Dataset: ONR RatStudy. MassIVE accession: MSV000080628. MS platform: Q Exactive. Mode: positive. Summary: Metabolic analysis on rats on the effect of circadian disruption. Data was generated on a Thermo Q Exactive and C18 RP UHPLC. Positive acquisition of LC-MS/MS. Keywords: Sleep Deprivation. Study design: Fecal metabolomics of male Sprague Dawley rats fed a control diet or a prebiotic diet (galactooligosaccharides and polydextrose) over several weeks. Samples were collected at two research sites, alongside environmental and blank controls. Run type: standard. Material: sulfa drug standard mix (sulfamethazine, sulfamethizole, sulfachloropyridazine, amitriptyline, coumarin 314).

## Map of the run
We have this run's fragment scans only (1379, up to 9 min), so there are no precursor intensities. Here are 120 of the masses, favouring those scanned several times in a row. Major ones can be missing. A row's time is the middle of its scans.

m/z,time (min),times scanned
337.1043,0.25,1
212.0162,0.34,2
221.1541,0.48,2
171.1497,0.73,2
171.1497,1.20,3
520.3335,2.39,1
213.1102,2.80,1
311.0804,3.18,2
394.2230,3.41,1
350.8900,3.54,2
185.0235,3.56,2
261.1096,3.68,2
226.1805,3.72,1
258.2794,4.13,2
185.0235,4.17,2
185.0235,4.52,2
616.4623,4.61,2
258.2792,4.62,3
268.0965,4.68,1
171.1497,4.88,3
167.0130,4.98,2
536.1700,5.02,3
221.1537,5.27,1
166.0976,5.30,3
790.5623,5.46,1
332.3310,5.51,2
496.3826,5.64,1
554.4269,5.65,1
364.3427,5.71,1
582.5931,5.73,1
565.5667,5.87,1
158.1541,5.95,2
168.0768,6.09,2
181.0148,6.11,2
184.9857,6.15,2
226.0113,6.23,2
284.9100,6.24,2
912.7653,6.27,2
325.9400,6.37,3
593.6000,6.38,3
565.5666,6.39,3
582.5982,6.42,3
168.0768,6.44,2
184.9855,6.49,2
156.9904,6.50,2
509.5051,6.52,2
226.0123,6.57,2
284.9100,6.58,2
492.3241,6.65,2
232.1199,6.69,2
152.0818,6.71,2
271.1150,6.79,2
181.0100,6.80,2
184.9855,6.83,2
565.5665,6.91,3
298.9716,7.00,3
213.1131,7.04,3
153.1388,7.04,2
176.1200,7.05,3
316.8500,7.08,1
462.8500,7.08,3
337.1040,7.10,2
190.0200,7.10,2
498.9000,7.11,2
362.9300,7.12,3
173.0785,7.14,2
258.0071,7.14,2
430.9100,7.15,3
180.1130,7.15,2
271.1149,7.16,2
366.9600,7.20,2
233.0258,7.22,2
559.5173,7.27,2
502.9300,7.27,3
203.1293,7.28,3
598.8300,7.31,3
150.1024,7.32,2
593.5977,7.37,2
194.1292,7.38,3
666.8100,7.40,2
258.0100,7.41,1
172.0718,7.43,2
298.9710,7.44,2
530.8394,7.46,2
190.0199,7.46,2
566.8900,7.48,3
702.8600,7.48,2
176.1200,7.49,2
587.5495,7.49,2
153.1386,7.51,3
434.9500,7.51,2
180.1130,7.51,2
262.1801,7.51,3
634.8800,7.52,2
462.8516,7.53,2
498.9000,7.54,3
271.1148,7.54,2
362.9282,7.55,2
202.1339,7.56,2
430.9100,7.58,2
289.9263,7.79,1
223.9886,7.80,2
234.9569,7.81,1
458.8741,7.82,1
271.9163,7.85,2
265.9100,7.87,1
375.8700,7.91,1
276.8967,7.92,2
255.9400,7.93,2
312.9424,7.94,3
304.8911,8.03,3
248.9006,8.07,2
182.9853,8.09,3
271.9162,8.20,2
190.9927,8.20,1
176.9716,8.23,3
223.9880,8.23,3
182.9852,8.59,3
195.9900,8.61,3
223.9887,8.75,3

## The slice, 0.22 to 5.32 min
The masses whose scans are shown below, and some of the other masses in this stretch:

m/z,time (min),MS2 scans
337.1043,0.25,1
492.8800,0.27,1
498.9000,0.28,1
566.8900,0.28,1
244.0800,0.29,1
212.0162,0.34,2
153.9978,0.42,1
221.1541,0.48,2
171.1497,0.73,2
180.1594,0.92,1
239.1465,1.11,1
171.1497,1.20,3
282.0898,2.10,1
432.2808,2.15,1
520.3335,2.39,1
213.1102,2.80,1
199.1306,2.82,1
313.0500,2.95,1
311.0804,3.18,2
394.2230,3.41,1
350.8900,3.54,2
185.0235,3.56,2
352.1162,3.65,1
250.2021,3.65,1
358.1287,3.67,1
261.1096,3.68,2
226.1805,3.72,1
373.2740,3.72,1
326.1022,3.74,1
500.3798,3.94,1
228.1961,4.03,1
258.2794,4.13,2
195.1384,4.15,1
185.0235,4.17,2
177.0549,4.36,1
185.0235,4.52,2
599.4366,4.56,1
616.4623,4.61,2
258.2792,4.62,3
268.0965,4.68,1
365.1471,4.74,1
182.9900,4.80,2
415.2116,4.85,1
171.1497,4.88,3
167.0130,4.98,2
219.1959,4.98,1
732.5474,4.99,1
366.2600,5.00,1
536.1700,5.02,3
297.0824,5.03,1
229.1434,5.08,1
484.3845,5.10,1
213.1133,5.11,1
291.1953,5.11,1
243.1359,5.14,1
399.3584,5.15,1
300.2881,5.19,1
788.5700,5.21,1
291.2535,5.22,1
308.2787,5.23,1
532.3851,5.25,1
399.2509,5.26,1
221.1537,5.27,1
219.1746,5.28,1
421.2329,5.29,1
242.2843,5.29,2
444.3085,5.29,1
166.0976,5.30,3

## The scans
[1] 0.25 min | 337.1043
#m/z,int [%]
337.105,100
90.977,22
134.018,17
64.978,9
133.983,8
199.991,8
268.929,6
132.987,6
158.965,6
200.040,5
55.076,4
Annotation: Composition C18H18NaO5+; not identified further. Another ion of the same compound would help confirm this.

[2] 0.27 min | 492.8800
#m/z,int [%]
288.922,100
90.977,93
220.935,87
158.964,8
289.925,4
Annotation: Reads as inorganic or metal-containing ion. (p = 0.80)

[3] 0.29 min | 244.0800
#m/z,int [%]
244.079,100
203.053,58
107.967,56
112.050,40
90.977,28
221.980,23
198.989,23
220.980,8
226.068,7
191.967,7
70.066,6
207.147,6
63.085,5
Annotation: Tentative composition C8H15NNaO6+. A better scan would help confirm this.

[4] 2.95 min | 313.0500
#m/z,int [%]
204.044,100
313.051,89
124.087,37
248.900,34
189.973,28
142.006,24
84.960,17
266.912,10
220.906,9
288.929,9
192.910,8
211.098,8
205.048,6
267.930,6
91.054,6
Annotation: Tentative composition C12H14ClN4O2S+. (p = 0.61)

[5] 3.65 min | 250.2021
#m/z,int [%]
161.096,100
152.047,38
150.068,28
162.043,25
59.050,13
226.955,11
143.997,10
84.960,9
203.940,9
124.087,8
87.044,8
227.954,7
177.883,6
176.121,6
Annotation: Fragments with one fitting formula: 59.050 C3H7O+.

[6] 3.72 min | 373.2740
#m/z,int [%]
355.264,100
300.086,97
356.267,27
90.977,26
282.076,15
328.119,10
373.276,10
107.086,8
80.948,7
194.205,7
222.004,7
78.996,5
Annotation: Losses from the precursor: H2O to 355.264. C24H37O3+; most likely C24H36O3 as [M+H]+. No structure assigned. Some main peaks are unassigned, so the spectrum may be mixed.

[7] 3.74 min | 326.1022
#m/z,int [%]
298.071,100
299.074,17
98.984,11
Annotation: Losses from the precursor: C2H4 to 298.071. Candidate ion formulas, none certain: C11H21NO8P+, score 0.13.

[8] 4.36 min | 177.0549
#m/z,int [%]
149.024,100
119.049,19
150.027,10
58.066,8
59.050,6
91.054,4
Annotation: Losses from the precursor: C2H4 to 149.024. Fragments: 149.024 C8H5O3+, 119.049 C8H7O+, 91.054 C7H7+. Likely Monoethyl phthalate, CCOC(=O)c1ccccc1C(=O)O (C10H10O4, [M+H-H2O]+). (p = 0.75).
Possible structures for C10H10O4 [M+H-H2O]+ (probability): Monoethyl phthalate, CCOC(=O)c1ccccc1C(=O)O 75% | not listed 25%

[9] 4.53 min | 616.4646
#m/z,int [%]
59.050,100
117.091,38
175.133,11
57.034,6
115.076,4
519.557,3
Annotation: Fragment formulas: 117.091 C6H13O2+, 59.050 C3H7O+. Likely PPG (10), CC(O)COC(C)COC(C)COC(C)COC(C)COC(C)COC(C)COC(C)COC(C)COC(C)CO (C30H62O11, [M+NH4]+). (p = 0.81). Likely class: Organooxygen compounds.
Possible structures for C30H62O11 [M+NH4]+ (probability): PPG (10), CC(O)COC(C)COC(C)COC(C)COC(C)COC(C)COC(C)COC(C)COC(C)COC(C)CO 81% | CC(O)COC(C)COC(C)COC(C)COC(C)COCC(C)OCC(C)OCC(C)OCC(C)OCC(C)O 6% | not listed 13%

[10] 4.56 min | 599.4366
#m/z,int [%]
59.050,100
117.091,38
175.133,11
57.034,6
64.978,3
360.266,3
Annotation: Elutes with scan 9, and together they fit one molecule, C30H62O11, as [M+NH4]+ there and [M+H]+ here. That would make the ion C30H63O11+.

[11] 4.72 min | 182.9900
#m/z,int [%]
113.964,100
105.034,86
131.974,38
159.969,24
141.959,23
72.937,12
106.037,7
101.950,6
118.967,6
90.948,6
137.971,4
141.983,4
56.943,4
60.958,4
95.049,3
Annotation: Reads as inorganic or metal-containing ion. (p = 0.80)

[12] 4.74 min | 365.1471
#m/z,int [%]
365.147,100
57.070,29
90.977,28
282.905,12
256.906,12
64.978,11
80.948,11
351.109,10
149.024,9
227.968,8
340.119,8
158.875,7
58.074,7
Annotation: Composition C19H22N2NaO4+; not identified further. Another ion of the same compound would help confirm this.

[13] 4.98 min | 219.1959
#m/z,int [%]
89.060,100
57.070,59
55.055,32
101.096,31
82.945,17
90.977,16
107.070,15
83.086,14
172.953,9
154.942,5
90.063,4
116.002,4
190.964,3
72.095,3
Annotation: Fragments: 107.070 C4H11O3+, 101.096 C6H13O+, 57.070 C4H9+, 55.055 C4H7+. Likely 1-[2-(2-butoxyethoxy)ethoxy]butane, CCCCOCCOCCOCCCC (C12H26O3, [M+H]+). (p = 0.70). Likely class: Organooxygen compounds.
Possible structures for C12H26O3 [M+H]+ (probability): 1-[2-(2-butoxyethoxy)ethoxy]butane, CCCCOCCOCCOCCCC 70% | not listed 30%

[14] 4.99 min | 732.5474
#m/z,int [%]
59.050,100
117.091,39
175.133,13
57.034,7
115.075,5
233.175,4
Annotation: Best structure, with high confidence: PPG (12), CC(O)COC(C)COC(C)COC(C)COC(C)COC(C)COC(C)COC(C)COC(C)COC(C)COC(C)COC(C)CO (C36H74O13, [M+NH4]+). (p = 0.95). Likely class: Organooxygen compounds.
Possible structures for C36H74O13 [M+NH4]+ (probability): PPG (12), CC(O)COC(C)COC(C)COC(C)COC(C)COC(C)COC(C)COC(C)COC(C)COC(C)COC(C)COC(C)CO 95% | not listed 5%

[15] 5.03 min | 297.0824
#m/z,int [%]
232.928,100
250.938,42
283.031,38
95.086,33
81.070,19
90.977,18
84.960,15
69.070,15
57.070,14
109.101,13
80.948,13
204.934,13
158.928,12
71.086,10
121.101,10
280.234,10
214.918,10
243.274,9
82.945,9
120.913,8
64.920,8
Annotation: Fragments with one fitting formula: 95.086 C7H11+, 81.070 C6H9+, 71.086 C5H11+, 69.070 C5H9+, 57.070 C4H9+.

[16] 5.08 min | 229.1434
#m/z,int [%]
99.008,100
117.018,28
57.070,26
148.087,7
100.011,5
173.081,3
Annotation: C12H21O4+; most likely C12H20O4 as [M+H]+. No structure assigned. (p = 0.99) Likely class: Fatty Acyls.

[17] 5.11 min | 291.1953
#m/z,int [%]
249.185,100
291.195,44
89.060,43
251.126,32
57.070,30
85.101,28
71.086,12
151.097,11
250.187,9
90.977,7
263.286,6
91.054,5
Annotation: Losses from the precursor: C2H2O to 249.185. Tentative composition C18H27O3+. A better scan would help confirm this. (p = 0.86)

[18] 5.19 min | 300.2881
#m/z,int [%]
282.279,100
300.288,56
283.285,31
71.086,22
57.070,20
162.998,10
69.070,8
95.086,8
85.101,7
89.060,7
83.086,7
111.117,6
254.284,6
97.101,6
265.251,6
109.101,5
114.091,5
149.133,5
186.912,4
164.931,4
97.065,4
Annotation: Fragments: 282.279 C18H36NO+, 71.086 C5H11+, 57.070 C4H9+. C18H38NO2+; most likely C18H37NO2 as [M+H]+. No structure assigned. (p = 0.95).
Possible structures for C18H37NO2 [M+H]+ (probability): 3-dehydro-sphinganine, CCCCCCCCCCCCCCCC(=O)C(N)CO 8% | 3-hydroxyoctadecanamide, CCCCCCCCCCCCCCCC(O)CC(N)=O (in silico) 5% | 2-hydroxyoctadecanamide, CCCCCCCCCCCCCCCCC(O)C(N)=O 5% | not listed 82%

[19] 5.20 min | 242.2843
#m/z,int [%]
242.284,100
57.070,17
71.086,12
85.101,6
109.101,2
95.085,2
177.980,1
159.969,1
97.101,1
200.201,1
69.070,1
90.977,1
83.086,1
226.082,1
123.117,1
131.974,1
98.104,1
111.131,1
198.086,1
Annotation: Fragment formulas: 97.101 C7H13+, 85.101 C6H13+, 83.086 C6H11+, 71.086 C5H11+, 69.070 C5H9+, 57.070 C4H9+. Composition C16H36N+; not identified further. (p = 1.00) Likely class: Organonitrogen compounds.

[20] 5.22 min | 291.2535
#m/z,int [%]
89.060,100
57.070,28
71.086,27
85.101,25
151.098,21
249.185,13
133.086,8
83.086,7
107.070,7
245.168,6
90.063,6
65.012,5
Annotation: Tentatively 2-[2-(2-decoxyethoxy)ethoxy]ethanol, CCCCCCCCCCOCCOCCOCCO or a related isomer (C16H34O4, [M+H]+). (p = 0.53) Likely class: Organooxygen compounds.

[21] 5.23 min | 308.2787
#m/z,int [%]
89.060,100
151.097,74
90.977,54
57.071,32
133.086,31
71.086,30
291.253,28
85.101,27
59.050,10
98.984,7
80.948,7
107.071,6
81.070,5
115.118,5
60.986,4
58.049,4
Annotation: Appears at about the same time as scan 20, and together they fit one molecule, C16H34O4, as [M+H]+ there and [M+NH4]+ here. So this ion is probably C16H38NO4+.
Possible structures for C16H34O4 [M+NH4]+ (probability): 2-[2-(2-decoxyethoxy)ethoxy]ethanol, CCCCCCCCCCOCCOCCOCCO 49% | 2-[2-[2-(8-methylnonoxy)ethoxy]ethoxy]ethanol, CC(C)CCCCCCCOCCOCCOCCO 14% | 2-[2-[2-(3-methylnonoxy)ethoxy]ethoxy]ethanol, CCCCCCC(C)CCOCCOCCOCCO 6% | 2-[2-[2-(7-methylnonoxy)ethoxy]ethoxy]ethanol, CCC(C)CCCCCCOCCOCCOCCO 4% | not listed 27%

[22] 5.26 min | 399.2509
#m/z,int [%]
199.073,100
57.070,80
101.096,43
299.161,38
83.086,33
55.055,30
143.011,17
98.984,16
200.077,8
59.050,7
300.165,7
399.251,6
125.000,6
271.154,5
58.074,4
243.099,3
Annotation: Composition C18H40O7P+; not identified further. (p = 1.00) Likely class: Organic phosphoric acids and derivatives.

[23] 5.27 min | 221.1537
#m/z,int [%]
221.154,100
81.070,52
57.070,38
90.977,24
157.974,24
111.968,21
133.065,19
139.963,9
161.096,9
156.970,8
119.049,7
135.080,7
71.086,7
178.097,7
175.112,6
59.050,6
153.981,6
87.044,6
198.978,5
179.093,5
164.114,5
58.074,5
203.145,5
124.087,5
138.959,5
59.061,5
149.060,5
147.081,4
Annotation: C14H21O2+; most likely C14H20O2 as [M+H]+. No structure assigned. (p = 0.95)

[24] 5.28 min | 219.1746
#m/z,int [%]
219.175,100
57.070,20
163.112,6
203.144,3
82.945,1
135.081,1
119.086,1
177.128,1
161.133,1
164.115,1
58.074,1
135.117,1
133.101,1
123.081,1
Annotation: C15H23O+; most likely C15H22O as [M+H]+. No structure assigned. (p = 0.96).
Possible structures (probability): 3,5-Di-tert-butylbenzaldehyde, CC(C)(C)c1cc(C=O)cc(C(C)(C)C)c1 as [M+H]+ 37% | 3,5-Di-tert-butyl-4-hydroxybenzyl alcohol, CC(C)(C)c1cc(CO)cc(C(C)(C)C)c1O as [M+H-H2O]+ 5% | not listed 58%

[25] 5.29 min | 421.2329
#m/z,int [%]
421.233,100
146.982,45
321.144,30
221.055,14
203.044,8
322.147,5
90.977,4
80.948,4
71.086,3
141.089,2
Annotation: C18H39NaO7P+; most likely C18H39O7P as [M+Na]+. No structure assigned. (p = 0.98). Likely class: Organic phosphoric acids and derivatives.
Possible structures for C18H39O7P [M+Na]+ (probability): Tri(butoxyethyl)phosphate, CCCCOCCOP(=O)(OCCOCCCC)OCCOCCCC 17% | not listed 83%

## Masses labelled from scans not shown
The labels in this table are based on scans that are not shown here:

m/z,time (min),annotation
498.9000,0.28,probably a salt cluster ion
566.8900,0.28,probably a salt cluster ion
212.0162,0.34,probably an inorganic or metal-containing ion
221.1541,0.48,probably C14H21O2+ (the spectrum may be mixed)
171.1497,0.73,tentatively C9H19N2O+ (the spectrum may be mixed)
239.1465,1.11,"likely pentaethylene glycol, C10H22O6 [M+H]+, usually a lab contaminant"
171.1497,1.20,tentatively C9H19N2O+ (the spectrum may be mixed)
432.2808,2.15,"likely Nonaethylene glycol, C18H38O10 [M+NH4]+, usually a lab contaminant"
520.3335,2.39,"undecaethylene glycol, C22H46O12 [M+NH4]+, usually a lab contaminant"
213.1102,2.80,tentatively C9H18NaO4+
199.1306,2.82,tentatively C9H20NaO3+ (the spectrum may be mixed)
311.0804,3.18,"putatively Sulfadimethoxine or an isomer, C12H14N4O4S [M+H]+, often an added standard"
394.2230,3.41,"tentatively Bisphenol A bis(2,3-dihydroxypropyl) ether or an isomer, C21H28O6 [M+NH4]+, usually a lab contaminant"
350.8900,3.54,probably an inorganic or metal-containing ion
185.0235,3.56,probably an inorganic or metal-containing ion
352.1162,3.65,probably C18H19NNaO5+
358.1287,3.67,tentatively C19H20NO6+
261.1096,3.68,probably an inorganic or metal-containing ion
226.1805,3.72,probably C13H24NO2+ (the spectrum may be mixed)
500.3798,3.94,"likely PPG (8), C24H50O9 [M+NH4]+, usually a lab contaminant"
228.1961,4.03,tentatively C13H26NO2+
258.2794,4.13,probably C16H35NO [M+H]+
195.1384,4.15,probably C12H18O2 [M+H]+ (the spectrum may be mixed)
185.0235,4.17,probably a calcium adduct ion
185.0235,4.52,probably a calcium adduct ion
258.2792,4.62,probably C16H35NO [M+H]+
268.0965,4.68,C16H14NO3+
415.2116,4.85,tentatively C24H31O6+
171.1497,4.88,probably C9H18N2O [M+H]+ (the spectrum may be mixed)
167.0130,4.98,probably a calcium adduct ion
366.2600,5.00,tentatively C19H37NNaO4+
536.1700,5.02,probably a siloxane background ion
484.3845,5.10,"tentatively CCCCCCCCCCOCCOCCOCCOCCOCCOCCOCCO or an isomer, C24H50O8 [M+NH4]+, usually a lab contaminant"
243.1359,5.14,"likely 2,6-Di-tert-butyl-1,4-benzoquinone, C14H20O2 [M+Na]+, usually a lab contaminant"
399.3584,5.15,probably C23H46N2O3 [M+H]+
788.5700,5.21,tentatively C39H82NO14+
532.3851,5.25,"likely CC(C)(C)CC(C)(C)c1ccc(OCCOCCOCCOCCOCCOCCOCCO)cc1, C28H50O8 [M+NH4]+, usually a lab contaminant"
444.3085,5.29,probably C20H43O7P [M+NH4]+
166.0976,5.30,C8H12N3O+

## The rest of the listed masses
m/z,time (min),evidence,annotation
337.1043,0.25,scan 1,probably C18H18NaO5+
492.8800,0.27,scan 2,probably an inorganic or metal-containing ion
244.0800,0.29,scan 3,tentatively C8H15NNaO6+
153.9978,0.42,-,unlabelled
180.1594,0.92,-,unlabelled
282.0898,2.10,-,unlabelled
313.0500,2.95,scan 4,tentatively C12H14ClN4O2S+
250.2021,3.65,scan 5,unlabelled
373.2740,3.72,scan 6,probably C24H36O3 [M+H]+ (the spectrum may be mixed)
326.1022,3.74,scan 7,unlabelled
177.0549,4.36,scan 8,"likely Monoethyl phthalate, C10H10O4 [M+H-H2O]+, usually a lab contaminant"
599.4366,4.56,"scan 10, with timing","probably [M+H]+ of the molecule that gives 616.4623 (likely PPG (10)), usually a lab contaminant"
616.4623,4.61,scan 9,"likely PPG (10), C30H62O11 [M+NH4]+, usually a lab contaminant"
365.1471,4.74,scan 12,probably C19H22N2NaO4+
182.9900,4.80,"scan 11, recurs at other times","probably an inorganic or metal-containing ion (perhaps background, or a peak's tail)"
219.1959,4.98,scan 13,"likely 1-[2-(2-butoxyethoxy)ethoxy]butane, C12H26O3 [M+H]+, usually a lab contaminant"
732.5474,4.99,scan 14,"PPG (12), C36H74O13 [M+NH4]+, usually a lab contaminant"
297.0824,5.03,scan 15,unlabelled
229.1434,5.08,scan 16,probably C12H20O4 [M+H]+
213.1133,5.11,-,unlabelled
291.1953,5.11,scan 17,tentatively C18H27O3+
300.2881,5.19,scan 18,probably C18H37NO2 [M+H]+
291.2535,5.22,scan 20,"tentatively 2-[2-(2-decoxyethoxy)ethoxy]ethanol or an isomer, C16H34O4 [M+H]+, usually a lab contaminant"
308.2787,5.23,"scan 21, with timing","probably [M+NH4]+ of the molecule that gives 291.2535 (tentatively 2-[2-(2-decoxyethoxy)ethoxy]ethanol or an isomer), usually a lab contaminant"
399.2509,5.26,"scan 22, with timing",probably [M+H]+ of the molecule that gives 421.2329 (C18H39O7P)
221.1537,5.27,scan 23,probably C14H20O2 [M+H]+
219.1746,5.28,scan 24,probably C15H22O [M+H]+
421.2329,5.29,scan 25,probably C18H39O7P [M+Na]+
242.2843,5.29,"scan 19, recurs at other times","C16H36N+ (perhaps background, or a peak's tail)"

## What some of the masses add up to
- At 4.61 min, 2 masses probably come from one molecule, likely PPG (10) (C30H62O11), usually a lab contaminant: 616.4623 [M+NH4]+ and 599.4366 [M+H]+.
- At 5.22 min, 2 masses probably come from one molecule, tentatively 2-[2-(2-decoxyethoxy)ethoxy]ethanol or an isomer (C16H34O4), usually a lab contaminant: 291.2535 [M+H]+ and 308.2787 [M+NH4]+.
- At 5.29 min, 2 masses probably come from one molecule, C18H39O7P: 421.2329 [M+Na]+ and 399.2509 [M+H]+.